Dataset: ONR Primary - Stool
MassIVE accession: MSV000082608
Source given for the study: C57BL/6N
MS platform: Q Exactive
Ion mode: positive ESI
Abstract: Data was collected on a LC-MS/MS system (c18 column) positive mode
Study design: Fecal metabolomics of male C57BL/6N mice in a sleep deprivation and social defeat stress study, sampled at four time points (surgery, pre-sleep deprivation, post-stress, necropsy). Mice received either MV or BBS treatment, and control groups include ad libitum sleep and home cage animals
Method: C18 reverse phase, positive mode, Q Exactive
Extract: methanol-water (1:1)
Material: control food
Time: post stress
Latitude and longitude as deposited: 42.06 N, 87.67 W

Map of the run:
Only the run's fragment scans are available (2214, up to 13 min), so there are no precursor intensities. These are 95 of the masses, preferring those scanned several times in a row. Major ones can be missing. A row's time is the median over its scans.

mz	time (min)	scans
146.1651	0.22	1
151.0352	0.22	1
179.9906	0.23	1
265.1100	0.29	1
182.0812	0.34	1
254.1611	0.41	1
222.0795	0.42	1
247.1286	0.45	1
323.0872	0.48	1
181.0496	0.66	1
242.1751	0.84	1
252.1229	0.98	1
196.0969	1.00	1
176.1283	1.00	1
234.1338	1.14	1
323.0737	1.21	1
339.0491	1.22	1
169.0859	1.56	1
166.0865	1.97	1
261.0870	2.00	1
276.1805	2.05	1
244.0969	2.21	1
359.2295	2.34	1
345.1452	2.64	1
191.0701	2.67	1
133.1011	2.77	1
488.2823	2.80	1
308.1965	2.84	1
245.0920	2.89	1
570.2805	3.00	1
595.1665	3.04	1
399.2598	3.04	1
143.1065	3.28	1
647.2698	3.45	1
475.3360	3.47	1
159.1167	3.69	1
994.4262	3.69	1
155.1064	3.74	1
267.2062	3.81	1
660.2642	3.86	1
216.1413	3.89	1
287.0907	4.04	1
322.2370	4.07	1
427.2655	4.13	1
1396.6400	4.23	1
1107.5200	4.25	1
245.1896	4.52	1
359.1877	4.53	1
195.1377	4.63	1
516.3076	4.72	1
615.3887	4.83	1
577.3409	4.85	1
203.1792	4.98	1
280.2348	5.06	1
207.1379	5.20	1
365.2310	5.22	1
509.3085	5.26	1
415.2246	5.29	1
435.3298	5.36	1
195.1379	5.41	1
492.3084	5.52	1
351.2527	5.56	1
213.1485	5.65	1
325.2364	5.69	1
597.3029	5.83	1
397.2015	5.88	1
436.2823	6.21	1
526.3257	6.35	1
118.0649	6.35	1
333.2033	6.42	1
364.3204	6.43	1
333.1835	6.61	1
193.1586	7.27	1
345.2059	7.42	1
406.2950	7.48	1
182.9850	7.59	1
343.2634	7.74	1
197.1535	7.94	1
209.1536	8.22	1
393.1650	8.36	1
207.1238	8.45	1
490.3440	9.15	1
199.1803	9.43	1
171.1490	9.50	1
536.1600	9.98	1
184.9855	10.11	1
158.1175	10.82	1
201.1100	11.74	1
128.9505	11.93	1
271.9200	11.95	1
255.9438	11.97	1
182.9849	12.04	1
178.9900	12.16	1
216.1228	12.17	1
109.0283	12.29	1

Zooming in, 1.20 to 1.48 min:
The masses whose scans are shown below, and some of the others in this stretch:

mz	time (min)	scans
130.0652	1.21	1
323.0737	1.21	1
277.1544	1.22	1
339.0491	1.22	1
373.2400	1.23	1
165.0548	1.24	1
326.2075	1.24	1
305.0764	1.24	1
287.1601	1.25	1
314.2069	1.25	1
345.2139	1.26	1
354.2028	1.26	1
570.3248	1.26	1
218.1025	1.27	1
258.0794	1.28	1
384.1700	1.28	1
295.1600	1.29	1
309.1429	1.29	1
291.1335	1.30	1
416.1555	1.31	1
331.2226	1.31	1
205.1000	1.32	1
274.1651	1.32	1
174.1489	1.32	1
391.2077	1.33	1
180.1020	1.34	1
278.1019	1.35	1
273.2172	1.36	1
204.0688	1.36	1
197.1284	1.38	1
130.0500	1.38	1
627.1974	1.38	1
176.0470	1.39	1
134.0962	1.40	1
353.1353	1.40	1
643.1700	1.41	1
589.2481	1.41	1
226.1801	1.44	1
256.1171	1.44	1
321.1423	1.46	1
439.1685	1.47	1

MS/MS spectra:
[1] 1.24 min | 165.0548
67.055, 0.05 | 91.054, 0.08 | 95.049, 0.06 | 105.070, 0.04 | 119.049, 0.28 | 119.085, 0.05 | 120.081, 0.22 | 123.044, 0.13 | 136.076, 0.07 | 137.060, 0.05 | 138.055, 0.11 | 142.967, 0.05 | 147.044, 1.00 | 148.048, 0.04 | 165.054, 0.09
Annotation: Precursor ion composition C9H9O3+; no structure assigned.
Peak assignments: m/z 67.055 C5H7+ (loss of C4H2O3); m/z 91.054 C7H7+ (loss of C2H2O3); m/z 95.049 C6H7O+ (loss of C3H2O2); m/z 119.049 C8H7O+ (loss of CH2O2); m/z 123.044 C7H7O2+ (loss of C2H2O); m/z 137.060 C8H9O2+ (loss of CO); m/z 147.044 C9H7O2+ (loss of H2O); m/z 165.054 C9H9O3+ (precursor)

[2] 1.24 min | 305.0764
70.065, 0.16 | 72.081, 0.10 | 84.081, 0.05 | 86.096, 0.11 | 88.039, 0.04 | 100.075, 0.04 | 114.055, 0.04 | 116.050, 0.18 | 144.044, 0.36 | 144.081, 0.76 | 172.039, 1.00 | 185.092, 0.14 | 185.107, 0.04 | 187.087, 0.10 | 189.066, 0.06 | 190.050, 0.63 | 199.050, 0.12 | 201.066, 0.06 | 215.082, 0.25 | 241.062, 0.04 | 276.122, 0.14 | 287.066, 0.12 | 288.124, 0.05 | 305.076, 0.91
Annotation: Likely formula C14H12N2O6 ([M+H]+, ion C14H13N2O6+). Class: Carboxylic acids and derivatives.
Possible structures for C14H12N2O6 [M+H]+ (probability): 2-(2-oxo-1,2-dihydroquinoline-4-carboxamido)succinic acid, O=C(O)CC(NC(=O)c1cc(O)nc2ccccc12)C(=O)O: 0.29; something else: 0.71
Peak assignments: m/z 70.065 C4H8N+; m/z 88.039 C3H6NO2+; m/z 114.055 C5H8NO2+; m/z 116.050 C8H6N+; m/z 144.044 C9H6NO+; m/z 144.081 C10H10N+; m/z 172.039 C10H6NO2+; m/z 187.087 C11H11N2O+; m/z 189.066 C10H9N2O2+; m/z 190.050 C10H8NO3+; m/z 199.050 C11H7N2O2+; m/z 201.066 C11H9N2O2+; m/z 215.082 C12H11N2O2+ (loss of C2H2O4); m/z 287.066 C14H11N2O5+ (loss of H2O); m/z 305.076 C14H13N2O6+ (precursor)

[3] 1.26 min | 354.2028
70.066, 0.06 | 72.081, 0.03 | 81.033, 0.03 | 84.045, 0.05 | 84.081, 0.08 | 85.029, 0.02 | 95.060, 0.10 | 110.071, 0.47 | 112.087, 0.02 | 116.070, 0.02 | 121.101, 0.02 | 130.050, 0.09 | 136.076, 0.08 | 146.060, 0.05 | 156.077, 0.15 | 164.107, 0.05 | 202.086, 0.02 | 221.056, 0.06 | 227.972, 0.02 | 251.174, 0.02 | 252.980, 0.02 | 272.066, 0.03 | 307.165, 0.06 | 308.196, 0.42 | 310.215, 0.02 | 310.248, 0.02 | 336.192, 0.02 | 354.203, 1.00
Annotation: Likely formula C17H27N3O5 ([M+H]+, ion C17H28N3O5+).
Possible structures for C17H27N3O5 [M+H]+ (probability): O=C(O)CCCCCCCCCC(=O)NC(Cc1cnc[nH]1)C(=O)O (in silico): 0.18; CCCCCC1OC(O)CC1n1cnc(CC(NC(C)=O)C(=O)O)c1: 0.03; something else: 0.79
Peak assignments: m/z 70.066 C4H8N+; m/z 72.081 C4H10N+; m/z 81.033 C5H5O+; m/z 84.045 C4H6NO+; m/z 84.081 C5H10N+; m/z 85.029 C4H5O2+; m/z 95.060 C5H7N2+; m/z 110.071 C5H8N3+; m/z 112.087 C5H10N3+; m/z 116.070 C5H10NO2+; m/z 121.101 C9H13+; m/z 130.050 C5H8NO3+; m/z 136.076 C8H10NO+; m/z 146.060 C9H8NO+; m/z 156.077 C6H10N3O2+; m/z 164.107 C10H14NO+; m/z 251.174 C14H23N2O2+; m/z 307.165 C16H23N2O4+ (loss of CH5NO); m/z 308.196 C16H26N3O3+ (loss of CH2O2); m/z 336.192 C17H26N3O4+ (loss of H2O); m/z 354.203 C17H28N3O5+ (precursor)

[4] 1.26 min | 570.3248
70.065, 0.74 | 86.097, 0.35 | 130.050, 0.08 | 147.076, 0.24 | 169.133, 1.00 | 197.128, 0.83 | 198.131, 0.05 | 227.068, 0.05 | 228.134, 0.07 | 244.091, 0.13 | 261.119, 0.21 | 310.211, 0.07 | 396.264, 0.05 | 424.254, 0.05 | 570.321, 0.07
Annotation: Likely formula C25H43N7O8 ([M+H]+, ion C25H44N7O8+). Class: Polypeptides.
Peak assignments: m/z 70.065 C4H8N+; m/z 86.097 C5H12N+; m/z 130.050 C5H8NO3+; m/z 147.076 C5H11N2O3+; m/z 169.133 C9H17N2O+; m/z 197.128 C10H17N2O2+; m/z 227.068 C10H7N6O+; m/z 228.134 C10H18N3O3+; m/z 244.091 C7H12N6O4+•; m/z 261.119 C9H17N4O5+; m/z 310.211 C16H28N3O3+; m/z 424.254 C20H34N5O5+; m/z 570.321 C25H44N7O8+ (precursor)

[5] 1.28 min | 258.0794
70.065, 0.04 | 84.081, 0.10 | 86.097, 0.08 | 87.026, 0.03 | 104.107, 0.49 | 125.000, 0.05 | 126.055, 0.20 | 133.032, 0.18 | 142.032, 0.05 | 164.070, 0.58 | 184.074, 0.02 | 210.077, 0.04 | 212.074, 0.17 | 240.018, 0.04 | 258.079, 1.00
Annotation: Likely formula C11H15NO4S ([M+H]+, ion C11H16NO4S+). Class: Carboxylic acids and derivatives.
Possible structures for C11H15NO4S [M+H]+ (probability): CSCCC(C(=O)O)n1c(C)cc(O)cc1=O: 0.28; CSCCC(C(=O)O)n1ccc(=O)c(O)c1C: 0.08; something else: 0.64
Peak assignments: m/z 70.065 C4H8N+; m/z 84.081 C5H10N+; m/z 86.097 C5H12N+; m/z 87.026 C4H7S+; m/z 126.055 C6H8NO2+; m/z 133.032 C5H9O2S+; m/z 142.032 C6H8NOS+; m/z 164.070 C9H10NO2+ (loss of C2H6O2S); m/z 210.077 C10H12NO4+ (loss of CH4S); m/z 212.074 C10H14NO2S+ (loss of CH2O2); m/z 258.079 C11H16NO4S+ (precursor)

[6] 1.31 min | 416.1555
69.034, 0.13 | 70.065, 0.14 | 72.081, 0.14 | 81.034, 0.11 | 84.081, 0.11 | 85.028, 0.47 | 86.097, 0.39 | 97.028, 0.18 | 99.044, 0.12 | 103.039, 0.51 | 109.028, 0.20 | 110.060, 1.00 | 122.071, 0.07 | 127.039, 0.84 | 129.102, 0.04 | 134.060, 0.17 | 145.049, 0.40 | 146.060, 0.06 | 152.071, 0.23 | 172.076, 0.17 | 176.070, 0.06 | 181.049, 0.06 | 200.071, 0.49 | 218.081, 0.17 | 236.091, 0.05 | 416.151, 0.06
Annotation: Likely formula C18H25NO10 ([M+H]+, ion C18H26NO10+). Class: Saccharolipids.
Possible structures for C18H25NO10 [M+H]+ (probability): CC(O)(CC(=O)O)CC(=O)OCC1OC(Oc2ccc(N)cc2)C(O)C(O)C1O (in silico): 0.10; something else: 0.90
Peak assignments: m/z 69.034 C4H5O+; m/z 70.065 C4H8N+; m/z 72.081 C4H10N+; m/z 81.034 C5H5O+; m/z 84.081 C5H10N+; m/z 85.028 C4H5O2+; m/z 86.097 C5H12N+; m/z 97.028 C5H5O2+; m/z 99.044 C5H7O2+; m/z 103.039 C4H7O3+; m/z 109.028 C6H5O2+; m/z 110.060 C6H8NO+; m/z 127.039 C6H7O3+; m/z 134.060 C8H8NO+; m/z 145.049 C6H9O4+; m/z 146.060 C9H8NO+; m/z 152.071 C8H10NO2+; m/z 172.076 C11H10NO+; m/z 176.070 C10H10NO2+; m/z 181.049 C9H9O4+; m/z 200.071 C12H10NO2+; m/z 218.081 C12H12NO3+; m/z 236.091 C12H14NO4+; m/z 416.151 C18H26NO10+ (precursor)

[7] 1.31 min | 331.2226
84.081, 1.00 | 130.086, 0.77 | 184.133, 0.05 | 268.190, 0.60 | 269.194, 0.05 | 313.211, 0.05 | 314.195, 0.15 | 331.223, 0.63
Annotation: Level 3: related to the [M+H]+ ion of Lys-C8:0, CCCCCCCC(=O)NC(CCCCN)C(=O)O, with +C2H2O2 (+58.0055 Da). (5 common, 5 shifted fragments) Likely C16H30N2O5, observed as [M+H]+. The formula is firmer than the structure.
Peak assignments: m/z 84.081 C5H10N+; m/z 130.086 C6H12NO2+; m/z 184.133 C10H18NO2+; m/z 268.190 C15H26NO3+ (loss of CH5NO2); m/z 313.211 C16H29N2O4+ (loss of H2O); m/z 314.195 C16H28NO5+ (loss of NH3); m/z 331.223 C16H31N2O5+ (precursor)

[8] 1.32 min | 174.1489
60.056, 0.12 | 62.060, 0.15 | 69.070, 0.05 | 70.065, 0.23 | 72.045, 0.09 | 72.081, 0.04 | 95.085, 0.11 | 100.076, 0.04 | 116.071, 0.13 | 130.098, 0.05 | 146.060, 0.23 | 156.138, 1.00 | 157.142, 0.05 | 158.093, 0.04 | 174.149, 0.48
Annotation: Likely formula C9H19NO2 ([M+H]+, ion C9H20NO2+).
Peak assignments: m/z 62.060 C2H8NO+; m/z 69.070 C5H9+; m/z 70.065 C4H8N+; m/z 72.045 C3H6NO+; m/z 72.081 C4H10N+; m/z 95.085 C7H11+; m/z 100.076 C5H10NO+ (loss of C4H10O); m/z 116.071 C5H10NO2+ (loss of C4H10); m/z 156.138 C9H18NO+ (loss of H2O); m/z 174.149 C9H20NO2+ (precursor)

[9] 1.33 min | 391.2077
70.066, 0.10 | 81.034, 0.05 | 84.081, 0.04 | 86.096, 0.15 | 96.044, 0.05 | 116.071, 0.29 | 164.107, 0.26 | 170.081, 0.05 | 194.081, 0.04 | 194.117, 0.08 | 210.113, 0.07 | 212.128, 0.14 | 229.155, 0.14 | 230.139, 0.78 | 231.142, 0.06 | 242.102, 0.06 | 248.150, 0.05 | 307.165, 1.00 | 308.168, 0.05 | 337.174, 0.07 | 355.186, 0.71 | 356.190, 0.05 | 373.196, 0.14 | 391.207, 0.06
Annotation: Likely formula C17H30N2O8 ([M+H]+, ion C17H31N2O8+). Class: Carboxylic acids and derivatives.
Possible structures for C17H30N2O8 [M+H]+ (probability): CC(C)CC(NCC(=O)C(O)C(O)C(O)CO)C(=O)N1CCCC1C(=O)O (in silico): 0.15; something else: 0.85
Peak assignments: m/z 70.066 C4H8N+; m/z 81.034 C5H5O+; m/z 84.081 C5H10N+; m/z 86.096 C5H12N+; m/z 96.044 C5H6NO+; m/z 116.071 C5H10NO2+; m/z 164.107 C10H14NO+; m/z 170.081 C8H12NO3+; m/z 194.081 C10H12NO3+; m/z 194.117 C11H16NO2+; m/z 210.113 C11H16NO3+; m/z 212.128 C11H18NO3+; m/z 229.155 C11H21N2O3+; m/z 230.139 C11H20NO4+; m/z 242.102 C11H16NO5+; m/z 248.150 C11H22NO5+; m/z 307.165 C16H23N2O4+; m/z 337.174 C17H25N2O5+ (loss of 3 H2O); m/z 355.186 C17H27N2O6+ (loss of 2 H2O); m/z 373.196 C17H29N2O7+ (loss of H2O); m/z 391.207 C17H31N2O8+ (precursor)

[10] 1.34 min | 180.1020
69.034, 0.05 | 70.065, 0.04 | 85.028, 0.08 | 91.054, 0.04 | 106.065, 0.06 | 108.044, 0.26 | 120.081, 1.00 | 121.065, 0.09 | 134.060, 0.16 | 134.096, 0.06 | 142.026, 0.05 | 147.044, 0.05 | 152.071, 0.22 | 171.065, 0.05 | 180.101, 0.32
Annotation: Composition C10H14NO2+; not identified further.
Peak assignments: m/z 69.034 C4H5O+; m/z 70.065 C4H8N+; m/z 85.028 C4H5O2+ (loss of C6H9N); m/z 91.054 C7H7+ (loss of C3H7NO2); m/z 106.065 C7H8N+ (loss of C3H6O2); m/z 108.044 C6H6NO+ (loss of C4H8O); m/z 120.081 C8H10N+ (loss of C2H4O2); m/z 121.065 C8H9O+ (loss of C2H5NO); m/z 134.060 C8H8NO+ (loss of C2H6O); m/z 134.096 C9H12N+ (loss of CH2O2); m/z 152.071 C8H10NO2+ (loss of C2H4); m/z 180.101 C10H14NO2+ (precursor)

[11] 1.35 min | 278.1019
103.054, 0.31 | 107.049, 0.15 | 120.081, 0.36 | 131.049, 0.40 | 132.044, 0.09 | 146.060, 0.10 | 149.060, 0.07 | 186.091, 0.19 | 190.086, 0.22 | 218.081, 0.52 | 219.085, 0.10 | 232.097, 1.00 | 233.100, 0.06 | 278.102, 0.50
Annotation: Composition C14H16NO5+; not identified further. Class: Carboxylic acids and derivatives.
Peak assignments: m/z 103.054 C8H7+; m/z 107.049 C7H7O+; m/z 120.081 C8H10N+; m/z 131.049 C9H7O+; m/z 132.044 C8H6NO+; m/z 146.060 C9H8NO+; m/z 149.060 C9H9O2+; m/z 186.091 C12H12NO+ (loss of C2H4O4); m/z 190.086 C11H12NO2+ (loss of C3H4O3); m/z 218.081 C12H12NO3+ (loss of C2H4O2); m/z 232.097 C13H14NO3+ (loss of CH2O2); m/z 278.102 C14H16NO5+ (precursor)

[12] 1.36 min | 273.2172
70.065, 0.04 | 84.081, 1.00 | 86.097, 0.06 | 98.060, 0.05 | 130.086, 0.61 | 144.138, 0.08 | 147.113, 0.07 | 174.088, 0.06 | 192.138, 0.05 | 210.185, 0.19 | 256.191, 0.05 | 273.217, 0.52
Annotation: Likely formula C14H28N2O3 ([M+H]+, ion C14H29N2O3+). Class: Carboxylic acids and derivatives.
Peak assignments: m/z 70.065 C4H8N+; m/z 84.081 C5H10N+; m/z 86.097 C5H12N+; m/z 98.060 C5H8NO+; m/z 130.086 C6H12NO2+; m/z 144.138 C8H18NO+; m/z 147.113 C6H15N2O2+; m/z 192.138 C12H18NO+; m/z 210.185 C13H24NO+ (loss of CH5NO2); m/z 256.191 C14H26NO3+ (loss of NH3); m/z 273.217 C14H29N2O3+ (precursor)

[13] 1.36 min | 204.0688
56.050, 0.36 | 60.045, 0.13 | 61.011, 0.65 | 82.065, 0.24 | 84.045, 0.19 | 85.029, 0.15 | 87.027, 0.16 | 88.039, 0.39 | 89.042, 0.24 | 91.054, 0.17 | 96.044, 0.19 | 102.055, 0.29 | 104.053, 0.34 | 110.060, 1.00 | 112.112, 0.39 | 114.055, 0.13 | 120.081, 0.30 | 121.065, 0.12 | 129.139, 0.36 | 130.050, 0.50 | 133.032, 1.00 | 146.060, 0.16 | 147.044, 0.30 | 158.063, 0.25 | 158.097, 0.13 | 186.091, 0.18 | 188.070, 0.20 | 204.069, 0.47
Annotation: Best ion formula, uncertain: C8H14NO3S+. Class: Carboxylic acids and derivatives.
Peak assignments: m/z 56.050 C3H6N+; m/z 60.045 C2H6NO+; m/z 61.011 C2H5S+; m/z 82.065 C5H8N+; m/z 84.045 C4H6NO+; m/z 85.029 C4H5O2+; m/z 87.027 C4H7S+; m/z 88.039 C3H6NO2+; m/z 89.042 C4H9S+; m/z 91.054 C7H7+; m/z 96.044 C5H6NO+; m/z 102.055 C4H8NO2+; m/z 104.053 C4H10NS+; m/z 110.060 C6H8NO+ (loss of C2H6O2S); m/z 112.112 C7H14N+ (loss of CO3S); m/z 114.055 C5H8NO2+ (loss of C3H6OS); m/z 120.081 C8H10N+; m/z 121.065 C8H9O+; m/z 130.050 C5H8NO3+ (loss of C3H6S); m/z 133.032 C5H9O2S+ (loss of C3H5NO); m/z 158.063 C7H12NOS+ (loss of CH2O2); m/z 204.069 C8H14NO3S+ (precursor)

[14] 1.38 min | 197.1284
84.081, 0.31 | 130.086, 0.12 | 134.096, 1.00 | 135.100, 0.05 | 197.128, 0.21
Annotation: Composition C10H17N2O2+; not identified further. Class: Carboxylic acids and derivatives.
Peak assignments: m/z 84.081 C5H10N+; m/z 130.086 C6H12NO2+ (loss of C4H5N); m/z 134.096 C9H12N+ (loss of CH5NO2); m/z 197.128 C10H17N2O2+ (precursor)

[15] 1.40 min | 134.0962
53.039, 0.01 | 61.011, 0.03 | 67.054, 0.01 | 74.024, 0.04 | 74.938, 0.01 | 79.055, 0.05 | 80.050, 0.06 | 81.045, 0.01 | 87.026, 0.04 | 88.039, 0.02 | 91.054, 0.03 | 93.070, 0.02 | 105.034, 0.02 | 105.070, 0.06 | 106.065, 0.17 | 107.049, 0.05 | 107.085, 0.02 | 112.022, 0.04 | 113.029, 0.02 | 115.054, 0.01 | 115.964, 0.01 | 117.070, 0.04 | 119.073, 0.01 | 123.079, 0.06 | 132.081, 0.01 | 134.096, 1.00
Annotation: Composition C9H12N+; not identified further.
Peak assignments: m/z 53.039 C4H5+ (loss of C5H7N); m/z 67.054 C5H7+ (loss of C4H5N); m/z 79.055 C6H7+ (loss of C3H5N); m/z 80.050 C5H6N+ (loss of C4H6); m/z 91.054 C7H7+ (loss of C2H5N); m/z 93.070 C7H9+ (loss of C2H3N); m/z 105.070 C8H9+ (loss of CH3N); m/z 106.065 C7H8N+ (loss of C2H4); m/z 107.085 C8H11+ (loss of HCN); m/z 117.070 C9H9+ (loss of NH3); m/z 134.096 C9H12N+ (precursor)

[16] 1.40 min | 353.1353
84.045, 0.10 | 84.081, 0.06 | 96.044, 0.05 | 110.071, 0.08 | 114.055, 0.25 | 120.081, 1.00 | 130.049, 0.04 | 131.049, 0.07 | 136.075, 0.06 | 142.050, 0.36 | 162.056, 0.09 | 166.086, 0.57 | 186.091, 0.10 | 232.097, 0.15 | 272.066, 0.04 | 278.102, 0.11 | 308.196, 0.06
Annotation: Likely formula C16H20N2O7 ([M+H]+, ion C16H21N2O7+). Class: Carboxylic acids and derivatives.
Possible structures for C16H20N2O7 [M+H]+ (probability): O=C(O)CNC(CCC(=O)NC(Cc1ccccc1)C(=O)O)C(=O)O (in silico): 0.13; O=C(O)CNC(=O)CCC(NC(Cc1ccccc1)C(=O)O)C(=O)O (in silico): 0.05; something else: 0.82
Peak assignments: m/z 84.045 C4H6NO+; m/z 84.081 C5H10N+; m/z 96.044 C5H6NO+; m/z 114.055 C5H8NO2+; m/z 120.081 C8H10N+; m/z 130.049 C5H8NO3+; m/z 131.049 C9H7O+; m/z 136.075 C8H10NO+; m/z 142.050 C6H8NO3+; m/z 162.056 C9H8NO2+; m/z 166.086 C9H12NO2+; m/z 186.091 C12H12NO+; m/z 232.097 C13H14NO3+; m/z 278.102 C14H16NO5+ (loss of C2H5NO2)

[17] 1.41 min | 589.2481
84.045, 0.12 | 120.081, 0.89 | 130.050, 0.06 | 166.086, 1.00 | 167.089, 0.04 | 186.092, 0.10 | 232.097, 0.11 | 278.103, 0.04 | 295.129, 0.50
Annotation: Composition C28H37N4O10+; not identified further. Class: Carboxylic acids and derivatives.
Peak assignments: m/z 84.045 C4H6NO+; m/z 120.081 C8H10N+; m/z 130.050 C5H8NO3+; m/z 166.086 C9H12NO2+; m/z 186.092 C12H12NO+; m/z 232.097 C13H14NO3+; m/z 278.103 C14H16NO5+; m/z 295.129 C14H19N2O5+

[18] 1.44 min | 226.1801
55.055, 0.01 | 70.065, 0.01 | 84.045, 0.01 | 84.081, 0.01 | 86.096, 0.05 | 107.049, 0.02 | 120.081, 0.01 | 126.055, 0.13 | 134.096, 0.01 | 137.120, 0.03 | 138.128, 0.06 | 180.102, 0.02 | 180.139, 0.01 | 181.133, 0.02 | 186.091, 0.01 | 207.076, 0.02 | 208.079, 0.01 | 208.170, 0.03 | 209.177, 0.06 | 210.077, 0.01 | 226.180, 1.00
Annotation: Likely formula C13H23NO2 ([M+H]+, ion C13H24NO2+).
Peak assignments: m/z 55.055 C4H7+; m/z 70.065 C4H8N+; m/z 84.045 C4H6NO+; m/z 84.081 C5H10N+; m/z 86.096 C5H12N+; m/z 107.049 C7H7O+; m/z 120.081 C8H10N+; m/z 126.055 C6H8NO2+; m/z 138.128 C9H16N+ (loss of C4H8O2); m/z 180.139 C11H18NO+ (loss of C2H6O); m/z 208.170 C13H22NO+ (loss of H2O); m/z 226.180 C13H24NO2+ (precursor)

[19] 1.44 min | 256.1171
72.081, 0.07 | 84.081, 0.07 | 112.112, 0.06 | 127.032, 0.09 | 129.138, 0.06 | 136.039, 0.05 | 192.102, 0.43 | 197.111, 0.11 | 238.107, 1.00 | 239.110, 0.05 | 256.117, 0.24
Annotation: Likely formula C12H17NO5 ([M+H]+, ion C12H18NO5+). Class: Carboxylic acids and derivatives.
Peak assignments: m/z 72.081 C4H10N+; m/z 84.081 C5H10N+; m/z 112.112 C7H14N+; m/z 136.039 C7H6NO2+; m/z 192.102 C11H14NO2+ (loss of CH2O2 + H2O); m/z 238.107 C12H16NO4+ (loss of H2O); m/z 256.117 C12H18NO5+ (precursor)

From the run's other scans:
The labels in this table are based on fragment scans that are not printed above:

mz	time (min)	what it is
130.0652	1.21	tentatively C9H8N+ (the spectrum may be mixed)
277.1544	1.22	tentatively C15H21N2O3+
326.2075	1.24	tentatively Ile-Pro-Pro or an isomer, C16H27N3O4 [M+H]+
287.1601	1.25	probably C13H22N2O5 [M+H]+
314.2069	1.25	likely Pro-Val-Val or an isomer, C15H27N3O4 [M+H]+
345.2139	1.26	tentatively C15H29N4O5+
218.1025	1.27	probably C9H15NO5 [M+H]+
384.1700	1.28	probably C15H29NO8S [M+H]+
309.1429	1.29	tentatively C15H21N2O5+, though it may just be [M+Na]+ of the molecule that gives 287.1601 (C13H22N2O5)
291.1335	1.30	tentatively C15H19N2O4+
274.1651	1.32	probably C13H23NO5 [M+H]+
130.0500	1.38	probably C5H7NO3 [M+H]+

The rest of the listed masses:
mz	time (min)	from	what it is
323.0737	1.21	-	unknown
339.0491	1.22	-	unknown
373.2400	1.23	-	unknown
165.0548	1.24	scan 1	C9H9O3+
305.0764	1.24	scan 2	probably C14H12N2O6 [M+H]+
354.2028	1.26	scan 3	probably C17H27N3O5 [M+H]+
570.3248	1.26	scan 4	probably C25H43N7O8 [M+H]+
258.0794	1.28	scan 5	probably C11H15NO4S [M+H]+
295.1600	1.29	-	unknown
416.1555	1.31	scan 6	probably C18H25NO10 [M+H]+
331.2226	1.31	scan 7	probably C16H30N2O5 [M+H]+
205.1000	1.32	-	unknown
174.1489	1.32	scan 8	probably C9H19NO2 [M+H]+
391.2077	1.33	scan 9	probably C17H30N2O8 [M+H]+
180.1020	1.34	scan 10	C10H14NO2+
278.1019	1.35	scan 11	C14H16NO5+
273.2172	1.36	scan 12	probably C14H28N2O3 [M+H]+
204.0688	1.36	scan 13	tentatively C8H14NO3S+
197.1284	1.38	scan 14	C10H17N2O2+
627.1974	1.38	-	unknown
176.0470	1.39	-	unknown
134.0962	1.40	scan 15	C9H12N+
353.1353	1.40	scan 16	probably C16H20N2O7 [M+H]+
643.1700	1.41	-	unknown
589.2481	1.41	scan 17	C28H37N4O10+
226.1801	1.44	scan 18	probably C13H23NO2 [M+H]+
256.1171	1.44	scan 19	probably C12H17NO5 [M+H]+
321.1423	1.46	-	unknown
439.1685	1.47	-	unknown